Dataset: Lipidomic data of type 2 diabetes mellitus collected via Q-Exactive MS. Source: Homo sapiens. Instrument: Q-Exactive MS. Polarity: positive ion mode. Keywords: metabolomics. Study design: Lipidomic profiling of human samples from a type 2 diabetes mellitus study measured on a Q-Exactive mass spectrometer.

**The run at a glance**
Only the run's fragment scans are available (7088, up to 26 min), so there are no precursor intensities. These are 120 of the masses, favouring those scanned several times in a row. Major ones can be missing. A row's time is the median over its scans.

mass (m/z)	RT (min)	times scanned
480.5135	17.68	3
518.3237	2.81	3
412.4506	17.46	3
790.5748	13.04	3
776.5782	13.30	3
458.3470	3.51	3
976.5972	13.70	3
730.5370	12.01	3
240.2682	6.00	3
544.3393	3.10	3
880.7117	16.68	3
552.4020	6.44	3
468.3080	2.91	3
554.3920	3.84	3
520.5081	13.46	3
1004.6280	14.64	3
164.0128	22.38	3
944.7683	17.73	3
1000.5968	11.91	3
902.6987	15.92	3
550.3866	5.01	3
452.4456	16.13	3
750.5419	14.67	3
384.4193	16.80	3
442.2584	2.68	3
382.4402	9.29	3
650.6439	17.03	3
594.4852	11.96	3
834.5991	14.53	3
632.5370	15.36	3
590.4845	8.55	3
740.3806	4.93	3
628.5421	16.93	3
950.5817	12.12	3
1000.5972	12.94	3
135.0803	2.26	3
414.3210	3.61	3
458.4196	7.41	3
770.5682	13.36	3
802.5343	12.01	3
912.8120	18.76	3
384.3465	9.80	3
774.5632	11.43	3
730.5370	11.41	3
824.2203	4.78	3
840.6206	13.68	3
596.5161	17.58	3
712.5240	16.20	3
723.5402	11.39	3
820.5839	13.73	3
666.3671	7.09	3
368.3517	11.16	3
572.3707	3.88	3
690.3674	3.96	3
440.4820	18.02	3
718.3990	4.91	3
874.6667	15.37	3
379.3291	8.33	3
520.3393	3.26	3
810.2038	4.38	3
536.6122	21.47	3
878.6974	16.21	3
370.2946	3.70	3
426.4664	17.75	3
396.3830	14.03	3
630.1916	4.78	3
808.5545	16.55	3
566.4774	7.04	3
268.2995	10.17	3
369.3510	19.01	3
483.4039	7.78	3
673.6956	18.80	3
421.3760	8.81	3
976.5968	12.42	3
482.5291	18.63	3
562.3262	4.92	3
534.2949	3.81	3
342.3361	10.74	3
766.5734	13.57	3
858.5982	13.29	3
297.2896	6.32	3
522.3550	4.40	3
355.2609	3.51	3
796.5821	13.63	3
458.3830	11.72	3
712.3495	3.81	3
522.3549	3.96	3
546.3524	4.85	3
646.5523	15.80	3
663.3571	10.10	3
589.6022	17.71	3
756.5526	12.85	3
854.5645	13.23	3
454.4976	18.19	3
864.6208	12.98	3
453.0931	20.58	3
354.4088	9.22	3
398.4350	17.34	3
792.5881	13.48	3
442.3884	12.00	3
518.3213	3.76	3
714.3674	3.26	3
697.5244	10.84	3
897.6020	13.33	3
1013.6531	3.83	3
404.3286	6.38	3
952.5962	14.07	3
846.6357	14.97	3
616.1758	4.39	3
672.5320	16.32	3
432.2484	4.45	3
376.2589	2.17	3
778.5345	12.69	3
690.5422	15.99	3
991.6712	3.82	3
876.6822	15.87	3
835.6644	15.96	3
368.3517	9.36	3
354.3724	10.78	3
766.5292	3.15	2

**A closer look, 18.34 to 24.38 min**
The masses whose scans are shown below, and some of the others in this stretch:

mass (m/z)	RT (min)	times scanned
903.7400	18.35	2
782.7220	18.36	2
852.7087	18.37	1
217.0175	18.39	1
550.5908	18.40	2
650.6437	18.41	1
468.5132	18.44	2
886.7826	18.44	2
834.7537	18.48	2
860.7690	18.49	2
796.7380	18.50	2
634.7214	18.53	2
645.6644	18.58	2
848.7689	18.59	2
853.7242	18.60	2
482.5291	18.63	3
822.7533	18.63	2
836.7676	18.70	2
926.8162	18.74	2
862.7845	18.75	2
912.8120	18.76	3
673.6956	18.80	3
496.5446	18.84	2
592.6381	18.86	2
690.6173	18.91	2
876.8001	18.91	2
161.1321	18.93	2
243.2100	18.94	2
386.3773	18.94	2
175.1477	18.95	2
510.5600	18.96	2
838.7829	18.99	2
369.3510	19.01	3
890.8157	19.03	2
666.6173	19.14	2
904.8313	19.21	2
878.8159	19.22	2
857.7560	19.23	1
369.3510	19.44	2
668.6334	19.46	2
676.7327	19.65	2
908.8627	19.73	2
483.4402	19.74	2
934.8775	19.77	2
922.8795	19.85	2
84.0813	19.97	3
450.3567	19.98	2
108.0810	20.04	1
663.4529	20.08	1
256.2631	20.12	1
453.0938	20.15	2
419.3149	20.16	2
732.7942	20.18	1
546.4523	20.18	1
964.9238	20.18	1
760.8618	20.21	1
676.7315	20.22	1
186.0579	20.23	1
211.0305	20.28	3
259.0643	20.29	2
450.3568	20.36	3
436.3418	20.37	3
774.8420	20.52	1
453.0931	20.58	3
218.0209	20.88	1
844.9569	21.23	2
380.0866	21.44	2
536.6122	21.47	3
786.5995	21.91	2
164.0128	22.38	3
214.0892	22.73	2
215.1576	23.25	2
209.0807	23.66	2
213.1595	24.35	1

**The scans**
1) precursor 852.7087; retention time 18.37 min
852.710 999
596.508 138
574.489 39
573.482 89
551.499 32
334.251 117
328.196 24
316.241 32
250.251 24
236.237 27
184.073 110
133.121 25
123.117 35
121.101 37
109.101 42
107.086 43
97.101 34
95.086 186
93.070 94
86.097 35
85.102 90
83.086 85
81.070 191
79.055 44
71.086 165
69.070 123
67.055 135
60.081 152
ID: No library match. No confident formula. Low-mass fragments fit 123.117 C9H15+, 121.101 C9H13+, 109.101 C8H13+, 107.086 C8H11+, 97.101 C7H13+, 95.086 C7H11+, 93.070 C7H9+, 86.097 C5H12N+, 85.102 C6H13+, 83.086 C6H11+, 81.070 C6H9+, 79.055 C6H7+, 71.086 C5H11+, 69.070 C5H9+, 67.055 C5H7+.

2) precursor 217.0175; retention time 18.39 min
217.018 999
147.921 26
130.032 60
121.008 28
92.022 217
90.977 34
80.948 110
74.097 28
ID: Reads as inorganic or metal-containing ion. A better scan would help confirm this.

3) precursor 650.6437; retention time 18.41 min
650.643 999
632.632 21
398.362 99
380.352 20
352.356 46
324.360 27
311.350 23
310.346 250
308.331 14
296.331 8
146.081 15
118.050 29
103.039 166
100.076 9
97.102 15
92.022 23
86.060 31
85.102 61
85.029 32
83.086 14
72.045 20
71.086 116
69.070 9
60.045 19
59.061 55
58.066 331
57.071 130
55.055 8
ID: Tentative composition C42H84NO3+.
Annotated peaks:
  57.071 C4H9+
  58.066 C3H8N+
  60.045 C2H6NO+
  71.086 C5H11+
  72.045 C3H6NO+
  83.086 C6H11+
  85.029 C4H5O2+
  85.102 C6H13+
  86.060 C4H8NO+
  97.102 C7H13+
  103.039 C4H7O3+
  118.050 C4H8NO3+
  146.081 C6H12NO3+
  308.331 C21H42N+
  380.352 C24H46NO2+
  650.643 precursor

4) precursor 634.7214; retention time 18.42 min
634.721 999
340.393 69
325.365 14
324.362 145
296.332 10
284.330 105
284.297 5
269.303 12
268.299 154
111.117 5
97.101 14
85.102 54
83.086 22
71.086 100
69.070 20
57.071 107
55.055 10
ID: Tentative composition C44H92N+. Likely class: Organonitrogen compounds.
Annotated peaks:
  55.055 C4H7+
  57.071 C4H9+
  69.070 C5H9+
  71.086 C5H11+
  83.086 C6H11+
  85.102 C6H13+
  97.101 C7H13+
  296.332 C20H42N+
  324.362 C22H46N+
  634.721 precursor

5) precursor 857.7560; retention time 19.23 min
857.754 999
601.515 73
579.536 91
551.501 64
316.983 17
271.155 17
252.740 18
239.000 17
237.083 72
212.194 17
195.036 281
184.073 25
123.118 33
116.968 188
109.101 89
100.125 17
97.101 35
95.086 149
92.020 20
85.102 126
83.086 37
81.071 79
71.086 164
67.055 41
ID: The ion is C53H102NaO6+. Likely class: Glycerolipids.
Annotated peaks:
  67.055 C5H7+
  71.086 C5H11+
  81.071 C6H9+
  83.086 C6H11+
  85.102 C6H13+
  95.086 C7H11+
  97.101 C7H13+
  109.101 C8H13+
  123.118 C9H15+
  271.155 C14H23O5+
  551.501 C33H68NaO4+
  579.536 C37H71O4+
  857.754 precursor

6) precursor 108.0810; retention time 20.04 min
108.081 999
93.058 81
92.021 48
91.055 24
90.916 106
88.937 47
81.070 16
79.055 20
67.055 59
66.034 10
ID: The ion is C7H10N+.

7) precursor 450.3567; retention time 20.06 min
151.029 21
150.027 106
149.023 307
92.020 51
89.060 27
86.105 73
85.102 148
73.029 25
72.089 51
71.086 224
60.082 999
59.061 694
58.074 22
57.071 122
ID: Tentative composition C27H48NO4+. Another ion of the same compound would help confirm this.
Annotated peaks:
  57.071 C4H9+
  71.086 C5H11+
  85.102 C6H13+
  149.023 C8H5O3+

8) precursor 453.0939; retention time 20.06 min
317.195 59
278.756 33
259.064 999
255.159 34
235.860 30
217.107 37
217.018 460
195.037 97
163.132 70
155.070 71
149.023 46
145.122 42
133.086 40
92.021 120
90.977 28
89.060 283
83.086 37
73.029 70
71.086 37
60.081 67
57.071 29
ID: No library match. No confident formula. Low-mass fragments fit 89.060 C4H9O2+, 73.029 C3H5O2+, 60.081 C3H10N+. Often a marker: 89.060 (polyethylene glycol unit); isomers are possible.

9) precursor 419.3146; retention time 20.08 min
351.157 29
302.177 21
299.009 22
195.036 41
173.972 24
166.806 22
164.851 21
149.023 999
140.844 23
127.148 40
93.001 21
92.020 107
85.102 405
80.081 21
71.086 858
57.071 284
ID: Likely formula C26H42O4 ([M+H]+, ion C26H43O4+). Likely class: Benzene and substituted derivatives.
Annotated peaks:
  57.071 C4H9+
  71.086 C5H11+
  85.102 C6H13+
  127.148 C9H19+
  149.023 C8H5O3+

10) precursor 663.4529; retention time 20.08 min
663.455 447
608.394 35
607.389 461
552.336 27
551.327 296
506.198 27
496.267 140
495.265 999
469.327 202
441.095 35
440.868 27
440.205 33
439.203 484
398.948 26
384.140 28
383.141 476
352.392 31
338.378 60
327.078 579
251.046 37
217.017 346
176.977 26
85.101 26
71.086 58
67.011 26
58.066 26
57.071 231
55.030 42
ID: [M+H]+ of C42H63O4P; probably Tris(2,4-di-tert-butylphenyl)phosphate, CC(C)(C)c1ccc(OP(=O)(Oc2ccc(C(C)(C)C)cc2C(C)(C)C)Oc2ccc(C(C)(C)C)cc2C(C)(C)C)c(C(C)(C)C)c1 or a near isomer.
Annotated peaks:
  57.071 C4H9+
  71.086 C5H11+
  327.078 C18H16O4P+
  383.141 C22H24O4P+
  439.203 C26H32O4P+
  495.265 C30H40O4P+
  663.455 precursor
Ranked candidates for C42H63O4P [M+H]+:
  Tris(2,4-di-tert-butylphenyl)phosphate, CC(C)(C)c1ccc(OP(=O)(Oc2ccc(C(C)(C)C)cc2C(C)(C)C)Oc2ccc(C(C)(C)C)cc2C(C)(C)C)c(C(C)(C)C)c1, p=46%
  tris(3,5-ditert-butylphenyl) phosphate, CC(C)(C)c1cc(OP(=O)(Oc2cc(C(C)(C)C)cc(C(C)(C)C)c2)Oc2cc(C(C)(C)C)cc(C(C)(C)C)c2)cc(C(C)(C)C)c1, p=5%
  tris[2-(2,4,4-trimethylpentan-2-yl)phenyl] phosphate, CC(C)(C)CC(C)(C)c1ccccc1OP(=O)(Oc1ccccc1C(C)(C)CC(C)(C)C)Oc1ccccc1C(C)(C)CC(C)(C)C, p=5%
  none of these, p=44%

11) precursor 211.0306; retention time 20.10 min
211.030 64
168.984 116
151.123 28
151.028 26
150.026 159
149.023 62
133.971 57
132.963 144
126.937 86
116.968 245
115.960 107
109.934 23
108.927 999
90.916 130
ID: Reads as inorganic or metal-containing ion.

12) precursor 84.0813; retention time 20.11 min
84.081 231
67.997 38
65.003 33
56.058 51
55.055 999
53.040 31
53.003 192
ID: Tentative composition C5H10N+.
Annotated peaks:
  55.055 C4H7+ loss of CH3N
  84.081 precursor

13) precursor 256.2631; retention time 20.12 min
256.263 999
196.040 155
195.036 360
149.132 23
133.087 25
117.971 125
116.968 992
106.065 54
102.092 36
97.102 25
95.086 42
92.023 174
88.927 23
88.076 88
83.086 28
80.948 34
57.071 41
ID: Tentative composition C16H34NO+. This spectrum alone may not be enough to confirm it. Some main peaks are unassigned, so the spectrum may be mixed.

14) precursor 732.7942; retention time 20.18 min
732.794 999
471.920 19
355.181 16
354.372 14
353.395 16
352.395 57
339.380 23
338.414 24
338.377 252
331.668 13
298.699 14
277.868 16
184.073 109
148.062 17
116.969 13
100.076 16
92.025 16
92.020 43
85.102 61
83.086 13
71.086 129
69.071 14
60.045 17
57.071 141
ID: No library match. No confident formula. Low-mass fragments fit 148.062 C6H6N5+, 100.076 C5H10NO+, 92.025 C4H2N3+, 85.102 C6H13+, 83.086 C6H11+, 69.071 C5H9+.

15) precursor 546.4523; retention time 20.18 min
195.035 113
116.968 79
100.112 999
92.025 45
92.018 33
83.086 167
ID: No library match. No confident formula. Low-mass fragments fit 100.112 C6H14N+, 83.086 C6H11+.

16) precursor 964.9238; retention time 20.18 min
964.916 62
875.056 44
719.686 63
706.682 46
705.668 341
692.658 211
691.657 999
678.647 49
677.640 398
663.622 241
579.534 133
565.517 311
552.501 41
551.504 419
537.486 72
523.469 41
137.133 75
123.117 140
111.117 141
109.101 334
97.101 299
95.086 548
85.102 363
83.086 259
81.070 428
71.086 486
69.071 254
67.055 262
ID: The ion is C61H122NO6+.
Annotated peaks:
  67.055 C5H7+
  69.071 C5H9+
  71.086 C5H11+
  81.070 C6H9+
  83.086 C6H11+
  85.102 C6H13+
  95.086 C7H11+
  97.101 C7H13+
  109.101 C8H13+
  111.117 C8H15+
  123.117 C9H15+
  137.133 C10H17+
  551.504 C35H67O4+
  552.501 C34H66NO4+
  692.658 C44H86NO4+

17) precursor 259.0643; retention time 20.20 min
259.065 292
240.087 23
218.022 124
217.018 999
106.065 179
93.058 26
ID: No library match. Ranked ion formulas (unconfirmed): C12H11N4OS+ 0.73. The first would be C12H10N4OS as [M+H]+. Assuming C12H11N4OS+: fragments: 217.018 C9H5N4OS+, 106.065 C7H8N+. Mass differences fit C3H6 to 217.018.

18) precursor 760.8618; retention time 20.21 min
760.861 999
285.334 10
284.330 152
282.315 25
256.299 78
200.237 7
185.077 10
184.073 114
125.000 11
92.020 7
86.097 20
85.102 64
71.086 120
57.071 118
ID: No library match. No confident formula. Low-mass fragments fit 86.097 C5H12N+, 85.102 C6H13+, 71.086 C5H11+.

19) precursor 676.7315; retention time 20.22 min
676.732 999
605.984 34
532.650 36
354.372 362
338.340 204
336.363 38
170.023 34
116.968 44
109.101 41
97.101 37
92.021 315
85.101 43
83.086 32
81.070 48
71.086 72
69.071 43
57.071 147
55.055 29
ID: Tentative composition C46H94NO+.

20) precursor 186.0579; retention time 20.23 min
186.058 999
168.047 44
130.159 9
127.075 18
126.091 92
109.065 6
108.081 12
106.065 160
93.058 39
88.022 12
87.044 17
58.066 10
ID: Tentative composition C8H12NO2S+. This spectrum alone may not be enough to confirm it.
Annotated peaks:
  58.066 C3H8N+
  87.044 C4H7O2+ loss of C4H5NS
  88.022 C3H6NS+ loss of C5H6O2
  93.058 C6H7N+•
  106.065 C7H8N+ loss of CH4O2S
  108.081 C7H10N+ loss of CH2O2S
  126.091 C7H12NO+ loss of COS
  127.075 C7H11O2+ loss of CHNS
  186.058 precursor

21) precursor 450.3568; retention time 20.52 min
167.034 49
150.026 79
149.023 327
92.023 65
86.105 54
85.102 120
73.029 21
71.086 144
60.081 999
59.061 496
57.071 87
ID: Tentative composition C27H48NO4+. Another ion of the same compound would help confirm this.
Annotated peaks:
  57.071 C4H9+
  71.086 C5H11+
  85.102 C6H13+
  149.023 C8H5O3+
  167.034 C8H7O4+

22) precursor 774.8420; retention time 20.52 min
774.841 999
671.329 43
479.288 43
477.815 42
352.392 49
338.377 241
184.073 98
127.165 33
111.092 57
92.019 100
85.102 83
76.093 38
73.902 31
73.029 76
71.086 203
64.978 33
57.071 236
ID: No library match. No confident formula. Low-mass fragments fit 111.092 C6H11N2+, 85.102 C6H13+, 71.086 C5H11+.

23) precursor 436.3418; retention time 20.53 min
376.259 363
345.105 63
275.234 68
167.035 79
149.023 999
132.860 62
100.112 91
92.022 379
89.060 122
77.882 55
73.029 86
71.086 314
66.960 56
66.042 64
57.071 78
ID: Likely formula C26H42O4 ([M+NH4]+, ion C26H46NO4+). Likely class: Benzene and substituted derivatives. A better scan would help confirm this.
Annotated peaks:
  57.071 C4H9+
  71.086 C5H11+
  73.029 C3H5O2+
  149.023 C8H5O3+
  167.035 C8H7O4+

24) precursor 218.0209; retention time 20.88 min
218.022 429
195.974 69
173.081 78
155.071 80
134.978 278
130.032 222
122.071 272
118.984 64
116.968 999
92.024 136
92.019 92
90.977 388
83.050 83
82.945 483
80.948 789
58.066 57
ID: Reads as inorganic or metal-containing ion.

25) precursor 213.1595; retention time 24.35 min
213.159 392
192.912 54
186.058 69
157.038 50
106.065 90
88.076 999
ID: Likely formula C11H20N2O2 ([M+H]+, ion C11H21N2O2+).
Annotated peaks:
  88.076 C4H10NO+
  106.065 C7H8N+
  213.159 precursor

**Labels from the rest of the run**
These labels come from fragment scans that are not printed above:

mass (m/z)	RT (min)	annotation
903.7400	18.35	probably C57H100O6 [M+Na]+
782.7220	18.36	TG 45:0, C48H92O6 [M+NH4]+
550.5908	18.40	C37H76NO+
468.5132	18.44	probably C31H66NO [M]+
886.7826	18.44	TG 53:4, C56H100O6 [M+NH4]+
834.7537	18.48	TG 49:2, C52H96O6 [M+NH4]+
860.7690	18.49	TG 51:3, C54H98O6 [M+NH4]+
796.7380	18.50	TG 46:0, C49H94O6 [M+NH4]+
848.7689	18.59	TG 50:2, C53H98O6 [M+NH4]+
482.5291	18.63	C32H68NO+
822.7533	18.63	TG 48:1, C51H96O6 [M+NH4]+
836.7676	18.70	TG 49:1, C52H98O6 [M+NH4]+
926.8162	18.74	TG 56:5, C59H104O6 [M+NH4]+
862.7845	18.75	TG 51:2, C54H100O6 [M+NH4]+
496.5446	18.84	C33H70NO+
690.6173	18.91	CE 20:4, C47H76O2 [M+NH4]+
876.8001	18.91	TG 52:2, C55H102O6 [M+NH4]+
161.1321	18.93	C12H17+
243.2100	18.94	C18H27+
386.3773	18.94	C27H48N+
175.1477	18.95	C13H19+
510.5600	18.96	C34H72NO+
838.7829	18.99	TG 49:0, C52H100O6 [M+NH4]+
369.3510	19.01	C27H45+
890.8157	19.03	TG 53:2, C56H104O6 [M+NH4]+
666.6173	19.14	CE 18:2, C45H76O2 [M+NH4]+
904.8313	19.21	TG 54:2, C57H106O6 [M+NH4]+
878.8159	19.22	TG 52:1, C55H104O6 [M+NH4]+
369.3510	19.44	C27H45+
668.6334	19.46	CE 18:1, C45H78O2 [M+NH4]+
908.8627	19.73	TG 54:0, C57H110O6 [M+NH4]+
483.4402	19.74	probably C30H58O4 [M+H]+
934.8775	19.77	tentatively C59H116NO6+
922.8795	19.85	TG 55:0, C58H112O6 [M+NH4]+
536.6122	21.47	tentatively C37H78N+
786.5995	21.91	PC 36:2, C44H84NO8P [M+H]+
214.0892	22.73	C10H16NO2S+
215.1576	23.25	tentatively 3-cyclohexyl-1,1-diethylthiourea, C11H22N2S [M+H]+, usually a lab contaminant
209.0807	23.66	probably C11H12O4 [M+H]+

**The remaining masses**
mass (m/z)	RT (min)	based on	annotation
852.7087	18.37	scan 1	unknown
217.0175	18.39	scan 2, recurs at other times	probably an inorganic or metal-containing ion (perhaps background, or a peak's tail)
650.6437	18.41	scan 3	tentatively C42H84NO3+
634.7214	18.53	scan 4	tentatively C44H92N+
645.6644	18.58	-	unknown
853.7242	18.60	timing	probably [M+Na]+ of the molecule that gives 848.7689 (TG 50:2)
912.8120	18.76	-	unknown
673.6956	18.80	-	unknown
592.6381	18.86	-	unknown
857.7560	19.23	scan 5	C53H102NaO6+
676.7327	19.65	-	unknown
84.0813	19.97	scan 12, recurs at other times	tentatively C5H10N+ (perhaps background, or a peak's tail)
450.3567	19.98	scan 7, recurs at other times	tentatively C27H48NO4+ (perhaps background, or a peak's tail)
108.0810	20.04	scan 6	probably C7H10N+
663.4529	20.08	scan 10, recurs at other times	likely Tris(2,4-di-tert-butylphenyl)phosphate or an isomer, C42H63O4P [M+H]+, usually a lab contaminant (perhaps background, or a peak's tail)
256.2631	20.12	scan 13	tentatively C16H34NO+ (the spectrum may be mixed)
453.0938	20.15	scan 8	unknown
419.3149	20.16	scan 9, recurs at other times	probably C26H42O4 [M+H]+ (perhaps background, or a peak's tail)
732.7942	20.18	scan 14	unknown
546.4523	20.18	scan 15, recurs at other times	unknown (perhaps background, or a peak's tail)
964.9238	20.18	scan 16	C61H122NO6+
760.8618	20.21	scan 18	unknown
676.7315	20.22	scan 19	tentatively C46H94NO+
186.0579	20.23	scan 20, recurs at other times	tentatively C8H12NO2S+ (perhaps background, or a peak's tail)
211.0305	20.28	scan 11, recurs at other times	probably an inorganic or metal-containing ion (perhaps background, or a peak's tail)
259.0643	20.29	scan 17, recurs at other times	unknown (perhaps background, or a peak's tail)
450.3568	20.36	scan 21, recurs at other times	tentatively C27H48NO4+ (perhaps background, or a peak's tail)
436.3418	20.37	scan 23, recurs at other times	probably C26H42O4 [M+NH4]+ (perhaps background, or a peak's tail)
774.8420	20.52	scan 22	unknown
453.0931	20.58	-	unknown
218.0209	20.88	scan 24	probably an inorganic or metal-containing ion
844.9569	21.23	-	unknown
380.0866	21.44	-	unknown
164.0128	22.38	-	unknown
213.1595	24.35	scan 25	probably C11H20N2O2 [M+H]+

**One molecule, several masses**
- At 18.59 min, 2 masses probably come from one molecule, TG 50:2 (C53H98O6): 848.7689 [M+NH4]+ and 853.7242 [M+Na]+.